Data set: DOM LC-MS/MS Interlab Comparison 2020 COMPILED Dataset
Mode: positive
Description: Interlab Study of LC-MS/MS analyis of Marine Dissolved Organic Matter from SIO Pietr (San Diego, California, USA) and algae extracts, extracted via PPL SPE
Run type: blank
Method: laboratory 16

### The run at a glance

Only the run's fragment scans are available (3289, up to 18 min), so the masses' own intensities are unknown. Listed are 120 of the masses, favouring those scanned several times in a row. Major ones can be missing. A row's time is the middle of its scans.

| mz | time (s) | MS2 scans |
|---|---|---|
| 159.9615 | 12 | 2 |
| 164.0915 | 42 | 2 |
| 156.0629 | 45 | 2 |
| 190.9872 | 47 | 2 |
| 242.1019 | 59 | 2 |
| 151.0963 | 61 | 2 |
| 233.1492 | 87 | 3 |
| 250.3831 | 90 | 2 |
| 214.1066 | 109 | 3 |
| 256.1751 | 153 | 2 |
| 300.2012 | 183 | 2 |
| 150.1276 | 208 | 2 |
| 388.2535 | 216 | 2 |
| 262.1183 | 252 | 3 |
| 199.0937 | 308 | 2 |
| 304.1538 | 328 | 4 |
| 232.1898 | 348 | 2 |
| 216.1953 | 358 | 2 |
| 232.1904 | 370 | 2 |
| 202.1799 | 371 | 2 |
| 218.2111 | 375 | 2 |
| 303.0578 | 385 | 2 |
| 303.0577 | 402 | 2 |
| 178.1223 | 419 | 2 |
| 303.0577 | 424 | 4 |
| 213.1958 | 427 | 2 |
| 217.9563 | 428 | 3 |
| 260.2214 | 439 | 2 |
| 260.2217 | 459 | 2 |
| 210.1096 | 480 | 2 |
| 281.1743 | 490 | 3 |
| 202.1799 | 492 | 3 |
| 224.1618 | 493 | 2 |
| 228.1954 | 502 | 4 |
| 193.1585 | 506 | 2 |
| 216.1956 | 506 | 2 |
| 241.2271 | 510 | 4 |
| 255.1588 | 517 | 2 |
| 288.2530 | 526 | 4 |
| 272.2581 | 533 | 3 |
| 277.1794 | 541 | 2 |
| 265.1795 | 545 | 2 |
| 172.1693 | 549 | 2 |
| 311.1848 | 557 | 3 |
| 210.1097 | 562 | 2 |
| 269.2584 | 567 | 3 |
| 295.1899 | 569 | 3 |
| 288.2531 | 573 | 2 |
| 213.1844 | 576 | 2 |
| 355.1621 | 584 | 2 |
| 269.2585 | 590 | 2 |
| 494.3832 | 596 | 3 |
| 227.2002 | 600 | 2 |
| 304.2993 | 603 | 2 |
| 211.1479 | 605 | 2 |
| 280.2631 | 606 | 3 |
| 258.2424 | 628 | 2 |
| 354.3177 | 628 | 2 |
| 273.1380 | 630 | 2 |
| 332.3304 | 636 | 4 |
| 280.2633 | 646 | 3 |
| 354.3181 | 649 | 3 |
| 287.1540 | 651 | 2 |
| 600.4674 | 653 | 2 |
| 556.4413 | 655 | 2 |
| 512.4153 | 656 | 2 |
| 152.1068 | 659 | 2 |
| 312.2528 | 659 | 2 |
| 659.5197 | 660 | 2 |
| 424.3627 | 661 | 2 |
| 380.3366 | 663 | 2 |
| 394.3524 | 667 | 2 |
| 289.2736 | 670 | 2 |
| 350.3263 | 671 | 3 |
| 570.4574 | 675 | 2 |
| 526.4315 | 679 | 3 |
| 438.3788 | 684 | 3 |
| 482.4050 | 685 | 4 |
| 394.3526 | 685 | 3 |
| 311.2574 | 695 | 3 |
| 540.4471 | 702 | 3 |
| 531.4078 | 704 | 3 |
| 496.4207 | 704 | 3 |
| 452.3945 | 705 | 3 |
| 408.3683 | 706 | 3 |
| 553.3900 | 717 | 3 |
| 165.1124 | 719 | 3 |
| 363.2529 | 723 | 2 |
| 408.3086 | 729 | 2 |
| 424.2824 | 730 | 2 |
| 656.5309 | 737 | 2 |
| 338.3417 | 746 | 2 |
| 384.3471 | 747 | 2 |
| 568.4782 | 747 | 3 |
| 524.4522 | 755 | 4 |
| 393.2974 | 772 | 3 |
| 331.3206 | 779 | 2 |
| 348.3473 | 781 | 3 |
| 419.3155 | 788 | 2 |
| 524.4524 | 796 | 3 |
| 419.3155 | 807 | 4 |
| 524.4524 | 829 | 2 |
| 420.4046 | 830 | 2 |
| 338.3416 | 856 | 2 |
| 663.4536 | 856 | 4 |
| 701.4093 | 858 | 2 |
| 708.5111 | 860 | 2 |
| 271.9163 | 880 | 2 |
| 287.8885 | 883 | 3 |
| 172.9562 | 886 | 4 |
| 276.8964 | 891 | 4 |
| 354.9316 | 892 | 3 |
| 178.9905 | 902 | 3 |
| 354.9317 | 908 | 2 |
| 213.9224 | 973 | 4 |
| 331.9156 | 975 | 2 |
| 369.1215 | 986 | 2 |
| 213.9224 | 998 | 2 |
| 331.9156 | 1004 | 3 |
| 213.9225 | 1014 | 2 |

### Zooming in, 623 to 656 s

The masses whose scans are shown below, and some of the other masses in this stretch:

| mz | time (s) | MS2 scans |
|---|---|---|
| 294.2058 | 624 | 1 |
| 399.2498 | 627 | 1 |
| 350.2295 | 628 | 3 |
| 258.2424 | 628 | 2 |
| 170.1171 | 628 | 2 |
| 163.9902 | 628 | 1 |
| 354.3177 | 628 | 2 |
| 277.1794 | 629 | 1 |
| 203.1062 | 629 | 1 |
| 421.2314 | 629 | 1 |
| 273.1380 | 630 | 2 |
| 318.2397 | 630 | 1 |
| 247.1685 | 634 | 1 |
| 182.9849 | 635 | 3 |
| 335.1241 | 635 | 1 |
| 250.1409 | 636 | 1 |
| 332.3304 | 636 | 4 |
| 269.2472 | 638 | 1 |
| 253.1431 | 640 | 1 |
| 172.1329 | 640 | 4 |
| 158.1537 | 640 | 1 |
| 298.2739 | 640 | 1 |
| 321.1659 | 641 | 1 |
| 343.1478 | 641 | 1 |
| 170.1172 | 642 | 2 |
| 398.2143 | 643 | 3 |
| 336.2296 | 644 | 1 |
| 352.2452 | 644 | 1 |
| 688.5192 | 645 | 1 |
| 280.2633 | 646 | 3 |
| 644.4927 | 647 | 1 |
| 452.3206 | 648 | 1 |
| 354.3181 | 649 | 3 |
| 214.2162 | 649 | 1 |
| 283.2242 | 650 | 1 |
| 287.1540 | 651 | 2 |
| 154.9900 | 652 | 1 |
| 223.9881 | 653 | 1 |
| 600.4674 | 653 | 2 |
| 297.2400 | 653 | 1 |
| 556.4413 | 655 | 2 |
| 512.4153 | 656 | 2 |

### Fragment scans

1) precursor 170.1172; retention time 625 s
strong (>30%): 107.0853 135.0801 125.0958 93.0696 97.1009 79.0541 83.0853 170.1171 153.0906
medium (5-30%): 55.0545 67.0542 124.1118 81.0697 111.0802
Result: Ion formula C9H16NO2+; adduct and structure open.
Assigned peaks: 55.0545 C4H7+; 67.0542 C5H7+; 79.0541 C6H7+; 81.0697 C6H9+; 83.0853 C6H11+; 93.0696 C7H9+; 97.1009 C7H13+; 107.0853 C8H11+; 111.0802 C7H11O+; 124.1118 C8H14N+; 125.0958 C8H13O+; 135.0801 C9H11O+; 153.0906 C9H13O2+; 170.1171 C9H16NO2+ (precursor)

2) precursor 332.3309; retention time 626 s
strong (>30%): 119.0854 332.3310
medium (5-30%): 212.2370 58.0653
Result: Ion formula C23H42N+; adduct and structure open. Class: Benzene and substituted derivatives.
Assigned peaks: 58.0653 C3H8N+; 119.0854 C9H11+; 212.2370 C14H30N+; 332.3310 C23H42N+ (precursor)

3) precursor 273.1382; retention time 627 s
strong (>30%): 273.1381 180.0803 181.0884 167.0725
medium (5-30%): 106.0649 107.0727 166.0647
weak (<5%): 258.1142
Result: Tentative composition C19H17N2+.
Assigned peaks: 106.0649 C7H8N+; 166.0647 C12H8N+; 167.0725 C12H9N+•; 180.0803 C13H10N+; 181.0884 C13H11N+•; 273.1381 C19H17N2+ (precursor)
Candidates for C19H16N2 [M+H]+, with the chance of each: N-methyl-N-phenylcarbazol-9-amine, CN(c1ccccc1)n1c2ccccc2c2ccccc21 (0.44); something else (0.56)

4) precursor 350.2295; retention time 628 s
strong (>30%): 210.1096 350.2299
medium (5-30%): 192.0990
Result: Ion formula C18H33NNaO4+; adduct and structure open.
Assigned peaks: 192.0990 C9H15NNaO2+; 210.1096 C9H17NNaO3+; 350.2299 C18H33NNaO4+ (precursor)

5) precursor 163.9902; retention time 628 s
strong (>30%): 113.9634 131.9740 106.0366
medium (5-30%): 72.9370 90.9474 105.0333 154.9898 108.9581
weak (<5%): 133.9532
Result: Reads as inorganic or metal-containing ion.

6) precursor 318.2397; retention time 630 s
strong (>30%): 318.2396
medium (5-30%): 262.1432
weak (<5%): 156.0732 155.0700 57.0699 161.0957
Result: Ion formula C18H33NNaO2+; adduct and structure open. Another ion of the same compound would help confirm this.

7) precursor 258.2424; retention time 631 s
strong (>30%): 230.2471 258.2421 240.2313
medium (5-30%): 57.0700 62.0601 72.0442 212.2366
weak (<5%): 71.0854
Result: C15H32NO2+; most likely C15H31NO2 as [M+H]+. No structure assigned.
Assigned peaks: 57.0700 C4H9+; 62.0601 C2H8NO+; 71.0854 C5H11+; 72.0442 C3H6NO+; 212.2366 C14H30N+; 230.2471 C14H32NO+; 240.2313 C15H30NO+; 258.2421 C15H32NO2+ (precursor)
Candidates for C15H31NO2 [M+H]+, with the chance of each: CCCCCCCCCCCCN(C=O)CCO (in silico) (0.20); something else (0.80)

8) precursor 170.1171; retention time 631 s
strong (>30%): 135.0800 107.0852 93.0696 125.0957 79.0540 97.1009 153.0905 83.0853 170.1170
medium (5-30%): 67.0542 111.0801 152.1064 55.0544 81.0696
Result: Ion formula C9H16NO2+; adduct and structure open.
Assigned peaks: 55.0544 C4H7+; 67.0542 C5H7+; 79.0540 C6H7+; 81.0696 C6H9+; 83.0853 C6H11+; 93.0696 C7H9+; 97.1009 C7H13+; 107.0852 C8H11+; 111.0801 C7H11O+; 125.0957 C8H13O+; 135.0800 C9H11O+; 152.1064 C9H14NO+; 153.0905 C9H13O2+; 170.1170 C9H16NO2+ (precursor)

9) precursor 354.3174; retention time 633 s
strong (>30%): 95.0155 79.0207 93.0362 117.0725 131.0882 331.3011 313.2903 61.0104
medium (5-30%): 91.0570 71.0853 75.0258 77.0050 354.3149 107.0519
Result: Unassigned.

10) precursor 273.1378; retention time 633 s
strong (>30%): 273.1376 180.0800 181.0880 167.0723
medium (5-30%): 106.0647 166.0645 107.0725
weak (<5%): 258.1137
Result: Tentative composition C19H17N2+.
Assigned peaks: 106.0647 C7H8N+; 166.0645 C12H8N+; 167.0723 C12H9N+•; 180.0800 C13H10N+; 181.0880 C13H11N+•; 273.1376 C19H17N2+ (precursor)
Candidates for C19H16N2 [M+H]+, with the chance of each: N-methyl-N-phenylcarbazol-9-amine, CN(c1ccccc1)n1c2ccccc2c2ccccc21 (0.44); something else (0.56)

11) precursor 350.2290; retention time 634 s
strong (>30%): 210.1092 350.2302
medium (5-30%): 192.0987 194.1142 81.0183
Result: C18H33NNaO4+; most likely C18H33NO4 as [M+Na]+. No structure assigned.
Assigned peaks: 192.0987 C9H15NNaO2+; 194.1142 C9H17NNaO2+; 210.1092 C9H17NNaO3+; 350.2302 C18H33NNaO4+ (precursor)

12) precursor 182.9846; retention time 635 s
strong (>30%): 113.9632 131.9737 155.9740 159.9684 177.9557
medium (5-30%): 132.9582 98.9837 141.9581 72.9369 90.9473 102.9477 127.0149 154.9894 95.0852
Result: Probably not a sample metabolite as such: iron adduct ion, FeC5H7N2O2+.

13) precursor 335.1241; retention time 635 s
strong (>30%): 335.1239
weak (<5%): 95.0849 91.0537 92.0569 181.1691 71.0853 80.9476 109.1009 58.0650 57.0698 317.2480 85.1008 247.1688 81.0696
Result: [M+Na]+ of C19H20O4; probably Benzyl butyl phthalate, CCCCOC(=O)c1ccccc1C(=O)OCc1ccccc1 or a near isomer. Another ion of the same compound would help confirm this.
Assigned peaks: 57.0698 C4H9+; 71.0853 C5H11+; 81.0696 C6H9+; 85.1008 C6H13+; 91.0537 C7H7+; 95.0849 C7H11+; 109.1009 C8H13+; 335.1239 C19H20NaO4+ (precursor)

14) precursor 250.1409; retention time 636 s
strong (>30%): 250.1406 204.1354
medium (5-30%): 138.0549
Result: C12H21NNaO3+; most likely C12H21NO3 as [M+Na]+. No structure assigned.
Assigned peaks: 138.0549 C7H8NO2+; 204.1354 C11H19NNaO+; 250.1406 C12H21NNaO3+ (precursor)

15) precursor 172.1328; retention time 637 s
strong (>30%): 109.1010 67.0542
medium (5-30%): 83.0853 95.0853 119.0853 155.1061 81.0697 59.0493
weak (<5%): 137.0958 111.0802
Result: Ion formula C9H18NO2+; adduct and structure open.
Assigned peaks: 59.0493 C3H7O+; 67.0542 C5H7+; 81.0697 C6H9+; 83.0853 C6H11+; 95.0853 C7H11+; 109.1010 C8H13+; 111.0802 C7H11O+; 119.0853 C9H11+; 137.0958 C9H13O+; 155.1061 C9H15O2+

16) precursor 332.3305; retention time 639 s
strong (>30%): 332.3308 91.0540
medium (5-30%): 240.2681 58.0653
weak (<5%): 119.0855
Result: Ion formula C23H42N+; adduct and structure open. Class: Benzene and substituted derivatives.
Assigned peaks: 58.0653 C3H8N+; 91.0540 C7H7+; 119.0855 C9H11+; 240.2681 C16H34N+; 332.3308 C23H42N+ (precursor)

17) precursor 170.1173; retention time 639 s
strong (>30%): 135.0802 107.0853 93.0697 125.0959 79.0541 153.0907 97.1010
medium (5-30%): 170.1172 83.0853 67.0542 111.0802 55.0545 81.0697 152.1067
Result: Ion formula C9H16NO2+; adduct and structure open.
Assigned peaks: 55.0545 C4H7+; 67.0542 C5H7+; 79.0541 C6H7+; 81.0697 C6H9+; 83.0853 C6H11+; 93.0697 C7H9+; 97.1010 C7H13+; 107.0853 C8H11+; 111.0802 C7H11O+; 125.0959 C8H13O+; 135.0802 C9H11O+; 152.1067 C9H14NO+; 153.0907 C9H13O2+; 170.1172 C9H16NO2+ (precursor)

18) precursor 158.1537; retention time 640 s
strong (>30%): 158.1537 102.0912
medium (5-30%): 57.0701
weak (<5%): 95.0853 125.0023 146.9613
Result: C9H20NO+; most likely C9H19NO as [M+H]+. No structure assigned.
Assigned peaks: 57.0701 C4H9+; 95.0853 C7H11+; 102.0912 C5H12NO+; 158.1537 C9H20NO+ (precursor)

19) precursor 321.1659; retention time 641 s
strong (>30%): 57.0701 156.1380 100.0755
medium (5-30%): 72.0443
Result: C14H29N2O2S2+; most likely C14H28N2O2S2 as [M+H]+. No structure assigned. Another ion of the same compound would help confirm this.
Assigned peaks: 57.0701 C4H9+; 72.0443 C3H6NO+; 100.0755 C5H10NO+; 156.1380 C9H18NO+

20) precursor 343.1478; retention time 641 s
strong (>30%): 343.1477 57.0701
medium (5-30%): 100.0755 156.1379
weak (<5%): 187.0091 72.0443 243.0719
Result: Elutes with scan 19, and the two masses fit one molecule, C14H28N2O2S2, as [M+H]+ there and [M+Na]+ here. So this ion is probably C14H28N2NaO2S2+.
Assigned peaks: 57.0701 C4H9+; 72.0443 C3H6NO+; 100.0755 C5H10NO+; 156.1379 C9H18NO+; 343.1477 C14H28N2NaO2S2+ (precursor)
Candidates for C14H28N2O2S2 [M+Na]+, with the chance of each: CCCCN(CCCC)C(=O)SSC(=O)N(CC)CC (in silico) (0.20); something else (0.80)

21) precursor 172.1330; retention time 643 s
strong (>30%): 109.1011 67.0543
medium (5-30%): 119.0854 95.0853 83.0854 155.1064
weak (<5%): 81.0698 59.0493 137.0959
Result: Ion formula C9H18NO2+; adduct and structure open.
Assigned peaks: 59.0493 C3H7O+; 67.0543 C5H7+; 81.0698 C6H9+; 83.0854 C6H11+; 95.0853 C7H11+; 109.1011 C8H13+; 119.0854 C9H11+; 137.0959 C9H13O+; 155.1064 C9H15O2+

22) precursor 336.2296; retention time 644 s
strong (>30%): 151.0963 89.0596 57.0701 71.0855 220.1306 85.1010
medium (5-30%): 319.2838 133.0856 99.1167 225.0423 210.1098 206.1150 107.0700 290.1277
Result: Ion formula C18H35KNO2+; adduct and structure open. Another ion of the same compound would help confirm this.
Assigned peaks: 57.0701 C4H9+; 71.0855 C5H11+; 85.1010 C6H13+; 99.1167 C7H15+

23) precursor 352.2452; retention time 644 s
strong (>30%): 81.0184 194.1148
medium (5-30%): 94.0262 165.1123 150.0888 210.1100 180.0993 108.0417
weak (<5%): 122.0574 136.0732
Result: C18H35NNaO4+; most likely C18H35NO4 as [M+Na]+. No structure assigned.
Assigned peaks: 94.0262 C3H5NNaO+; 108.0417 C4H7NNaO+; 122.0574 C5H9NNaO+; 136.0732 C6H11NNaO+; 150.0888 C7H13NNaO+; 165.1123 C7H17O4+; 180.0993 C8H15NNaO2+; 194.1148 C9H17NNaO2+; 210.1100 C9H17NNaO3+
Candidates for C18H35NO4 [M+Na]+, with the chance of each: CCCCCCCCC1OOC(CCCCCCCC(N)=O)O1 (in silico) (0.19); something else (0.81)

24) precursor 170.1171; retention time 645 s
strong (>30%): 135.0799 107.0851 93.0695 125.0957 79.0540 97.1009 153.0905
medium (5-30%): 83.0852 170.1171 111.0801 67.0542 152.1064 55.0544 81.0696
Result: Ion formula C9H16NO2+; adduct and structure open.
Assigned peaks: 55.0544 C4H7+; 67.0542 C5H7+; 79.0540 C6H7+; 81.0696 C6H9+; 83.0852 C6H11+; 93.0695 C7H9+; 97.1009 C7H13+; 107.0851 C8H11+; 111.0801 C7H11O+; 125.0957 C8H13O+; 135.0799 C9H11O+; 152.1064 C9H14NO+; 153.0905 C9H13O2+; 170.1171 C9H16NO2+ (precursor)

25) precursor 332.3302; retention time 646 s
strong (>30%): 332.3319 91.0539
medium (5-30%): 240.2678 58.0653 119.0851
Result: [M]+ of C23H42N; probably Benzyl-dimethyl-tetradecylammonium, CCCCCCCCCCCCCC[N+](C)(C)Cc1ccccc1 or a near isomer.
Assigned peaks: 58.0653 C3H8N+; 91.0539 C7H7+; 119.0851 C9H11+; 240.2678 C16H34N+; 332.3319 C23H42N+ (precursor)

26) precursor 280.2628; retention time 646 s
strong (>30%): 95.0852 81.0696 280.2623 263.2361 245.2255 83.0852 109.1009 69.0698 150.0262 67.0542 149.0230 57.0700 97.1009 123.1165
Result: A weak lead: FA 18:2 amide, C18H33NO, [M+H]+.
Assigned peaks: 57.0700 C4H9+; 67.0542 C5H7+; 69.0698 C5H9+; 81.0696 C6H9+; 83.0852 C6H11+; 95.0852 C7H11+; 97.1009 C7H13+; 109.1009 C8H13+; 123.1165 C9H15+; 245.2255 C18H29+; 263.2361 C18H31O+; 280.2623 C18H34NO+ (precursor)

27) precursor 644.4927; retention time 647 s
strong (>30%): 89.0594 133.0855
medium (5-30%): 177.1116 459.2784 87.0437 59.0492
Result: C32H70NO11+; most likely C32H66O11 as [M+NH4]+. No structure assigned.
Assigned peaks: 59.0492 C3H7O+; 87.0437 C4H7O2+; 89.0594 C4H9O2+; 133.0855 C6H13O3+; 177.1116 C8H17O4+; 459.2784 C20H43O11+
Candidates for C32H66O11 [M+NH4]+, with the chance of each: CCCCCCCCCCCCOCCOCCOCCOCCOCCOCCOCCOCCOCCOCCO (0.37); CC(C)CC(C)CC(CC(C)C)OCCOCCOCCOCCOCCOCCOCCOCCOCCOCCO (0.06); CCCCCCCCCCC(C)OCCOCCOCCOCCOCCOCCOCCOCCOCCOCCO (in silico) (0.04); something else (0.53)

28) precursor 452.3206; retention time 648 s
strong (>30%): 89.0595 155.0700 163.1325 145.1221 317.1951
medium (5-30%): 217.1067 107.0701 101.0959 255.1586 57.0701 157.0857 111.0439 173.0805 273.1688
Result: [M+NH4]+ of C22H42O8, probably Bis[2-(2-butoxyethoxy)ethyl] hexandioate, CCCCOCCOCCOC(=O)CCCCC(=O)OCCOCCOCCCC.
Assigned peaks: 57.0701 C4H9+ (*CCCC); 89.0595 C4H9O2+; 101.0959 C6H13O+ (*CCOCCCC); 107.0701 C4H11O3+; 111.0439 C6H7O2+; 145.1221 C8H17O2+ (*CCOCCOCCCC); 155.0700 C8H11O3+; 157.0857 C8H13O3+; 163.1325 C8H19O3+ (*OCCOCCOCCCC); 173.0805 C8H13O4+; 217.1067 C10H17O5+
Candidates for C22H42O8 [M+NH4]+, with the chance of each: Bis[2-(2-butoxyethoxy)ethyl] hexandioate, CCCCOCCOCCOC(=O)CCCCC(=O)OCCOCCOCCCC (0.71); something else (0.29)

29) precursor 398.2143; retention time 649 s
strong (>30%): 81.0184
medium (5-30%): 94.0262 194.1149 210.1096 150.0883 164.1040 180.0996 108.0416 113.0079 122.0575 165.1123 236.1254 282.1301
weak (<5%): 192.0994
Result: Formula candidates: C18H31F3NO5+ 0.23.

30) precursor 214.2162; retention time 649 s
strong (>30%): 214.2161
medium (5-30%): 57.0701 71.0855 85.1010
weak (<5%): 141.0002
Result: Ion formula C13H28NO+; adduct and structure open.
Assigned peaks: 57.0701 C4H9+; 71.0855 C5H11+; 85.1010 C6H13+; 214.2161 C13H28NO+ (precursor)

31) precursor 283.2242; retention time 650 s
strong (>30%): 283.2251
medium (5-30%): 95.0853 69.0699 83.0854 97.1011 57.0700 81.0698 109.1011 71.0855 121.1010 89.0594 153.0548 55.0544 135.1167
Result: Formula candidates: C15H32NaO3+ 0.17.

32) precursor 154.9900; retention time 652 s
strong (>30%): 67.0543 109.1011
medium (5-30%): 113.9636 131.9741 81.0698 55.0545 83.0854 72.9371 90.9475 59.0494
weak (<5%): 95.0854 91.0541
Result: Probably not a sample metabolite as such: iron adduct ion, FeC4H7N2O+.

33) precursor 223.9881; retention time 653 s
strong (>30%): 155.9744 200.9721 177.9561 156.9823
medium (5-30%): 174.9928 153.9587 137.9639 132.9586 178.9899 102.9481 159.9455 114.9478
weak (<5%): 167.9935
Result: Reads as inorganic or metal-containing ion.

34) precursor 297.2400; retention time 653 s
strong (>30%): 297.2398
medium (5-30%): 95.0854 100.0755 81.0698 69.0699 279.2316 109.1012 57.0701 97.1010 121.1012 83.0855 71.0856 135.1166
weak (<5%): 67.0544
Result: [M+Na]+ of C16H34O3; a weak lead is 2-(2-dodecoxyethoxy)ethanol, CCCCCCCCCCCCOCCOCCO or something close to it. Class: Organooxygen compounds. Another ion of the same compound would help confirm this.
Assigned peaks: 57.0701 C4H9+; 67.0544 C5H7+; 69.0699 C5H9+; 71.0856 C5H11+; 81.0698 C6H9+; 83.0855 C6H11+; 95.0854 C7H11+; 97.1010 C7H13+; 109.1012 C8H13+; 121.1012 C9H13+; 135.1166 C10H15+; 297.2398 C16H34NaO3+ (precursor)

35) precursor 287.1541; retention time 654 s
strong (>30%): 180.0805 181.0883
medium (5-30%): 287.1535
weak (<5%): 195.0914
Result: C20H19N2+; most likely C20H18N2 as [M+H]+. No structure assigned.
Assigned peaks: 180.0805 C13H10N+; 181.0883 C13H11N+•; 195.0914 C13H11N2+; 287.1535 C20H19N2+ (precursor)

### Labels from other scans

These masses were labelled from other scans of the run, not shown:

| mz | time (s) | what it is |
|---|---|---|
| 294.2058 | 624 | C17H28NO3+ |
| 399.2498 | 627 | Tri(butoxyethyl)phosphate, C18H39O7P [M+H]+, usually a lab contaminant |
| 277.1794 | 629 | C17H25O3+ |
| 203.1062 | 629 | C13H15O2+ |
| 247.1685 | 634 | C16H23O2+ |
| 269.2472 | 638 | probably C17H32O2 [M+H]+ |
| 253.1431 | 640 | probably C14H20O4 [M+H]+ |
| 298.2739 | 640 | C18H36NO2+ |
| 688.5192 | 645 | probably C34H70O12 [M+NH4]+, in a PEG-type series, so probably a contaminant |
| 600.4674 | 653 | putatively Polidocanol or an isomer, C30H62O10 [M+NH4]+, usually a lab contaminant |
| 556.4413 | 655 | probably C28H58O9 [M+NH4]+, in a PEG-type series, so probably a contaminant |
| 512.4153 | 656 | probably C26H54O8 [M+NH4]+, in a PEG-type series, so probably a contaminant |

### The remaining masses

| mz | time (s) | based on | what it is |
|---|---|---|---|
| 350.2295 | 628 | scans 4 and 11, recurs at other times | probably C18H33NO4 [M+Na]+ (perhaps background, or a peak's tail) |
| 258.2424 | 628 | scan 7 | probably C15H31NO2 [M+H]+ |
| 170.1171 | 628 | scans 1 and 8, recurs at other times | C9H16NO2+ (perhaps background, or a peak's tail) |
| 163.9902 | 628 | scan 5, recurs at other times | probably an inorganic or metal-containing ion (perhaps background, or a peak's tail) |
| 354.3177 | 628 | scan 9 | unlabelled |
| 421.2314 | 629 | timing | probably [M+Na]+ of the molecule that gives 399.2498 (Tri(butoxyethyl)phosphate), usually a lab contaminant |
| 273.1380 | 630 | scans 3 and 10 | tentatively C19H17N2+ |
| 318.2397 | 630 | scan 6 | probably C18H33NNaO2+ |
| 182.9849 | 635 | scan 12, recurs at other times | probably an iron adduct ion (perhaps background, or a peak's tail) |
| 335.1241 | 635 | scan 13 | likely Benzyl butyl phthalate or an isomer, C19H20O4 [M+Na]+, usually a lab contaminant |
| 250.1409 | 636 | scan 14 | probably C12H21NO3 [M+Na]+ |
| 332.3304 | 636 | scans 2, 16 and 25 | likely Benzyl-dimethyl-tetradecylammonium or an isomer, C23H42N [M]+, usually a lab contaminant |
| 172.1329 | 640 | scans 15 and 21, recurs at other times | C9H18NO2+ (perhaps background, or a peak's tail) |
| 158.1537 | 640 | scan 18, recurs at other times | probably C9H19NO [M+H]+ (perhaps background, or a peak's tail) |
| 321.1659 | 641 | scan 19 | probably C14H28N2O2S2 [M+H]+ |
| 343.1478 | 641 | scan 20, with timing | probably [M+Na]+ of the molecule that gives 321.1659 (C14H28N2O2S2) |
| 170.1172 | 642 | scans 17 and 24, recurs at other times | C9H16NO2+ (perhaps background, or a peak's tail) |
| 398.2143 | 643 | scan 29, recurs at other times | unlabelled (perhaps background, or a peak's tail) |
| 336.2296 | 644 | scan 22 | probably C18H35KNO2+ |
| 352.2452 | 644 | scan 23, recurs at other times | probably C18H35NO4 [M+Na]+ (perhaps background, or a peak's tail) |
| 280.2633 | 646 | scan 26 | tentatively FA 18:2 amide, C18H33NO [M+H]+ |
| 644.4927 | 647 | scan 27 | probably C32H66O11 [M+NH4]+, in a PEG-type series, so probably a contaminant |
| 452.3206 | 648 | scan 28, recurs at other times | likely Bis[2-(2-butoxyethoxy)ethyl] hexandioate, C22H42O8 [M+NH4]+, usually a lab contaminant (perhaps background, or a peak's tail) |
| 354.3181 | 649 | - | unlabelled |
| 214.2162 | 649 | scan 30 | C13H28NO+ |
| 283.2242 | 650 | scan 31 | unlabelled |
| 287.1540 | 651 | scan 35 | probably C20H18N2 [M+H]+ |
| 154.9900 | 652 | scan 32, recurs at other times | probably an iron adduct ion (perhaps background, or a peak's tail) |
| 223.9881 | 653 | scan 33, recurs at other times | probably an inorganic or metal-containing ion (perhaps background, or a peak's tail) |
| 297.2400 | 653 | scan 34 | tentatively 2-(2-dodecoxyethoxy)ethanol or an isomer, C16H34O3 [M+Na]+, usually a lab contaminant |

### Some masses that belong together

- At 627 s, 2 masses probably come from one molecule, Tri(butoxyethyl)phosphate (C18H39O7P), usually a lab contaminant: 399.2498 [M+H]+ and 421.2314 [M+Na]+.
- At 641 s, 2 masses probably come from one molecule, C14H28N2O2S2: 321.1659 [M+H]+ and 343.1478 [M+Na]+.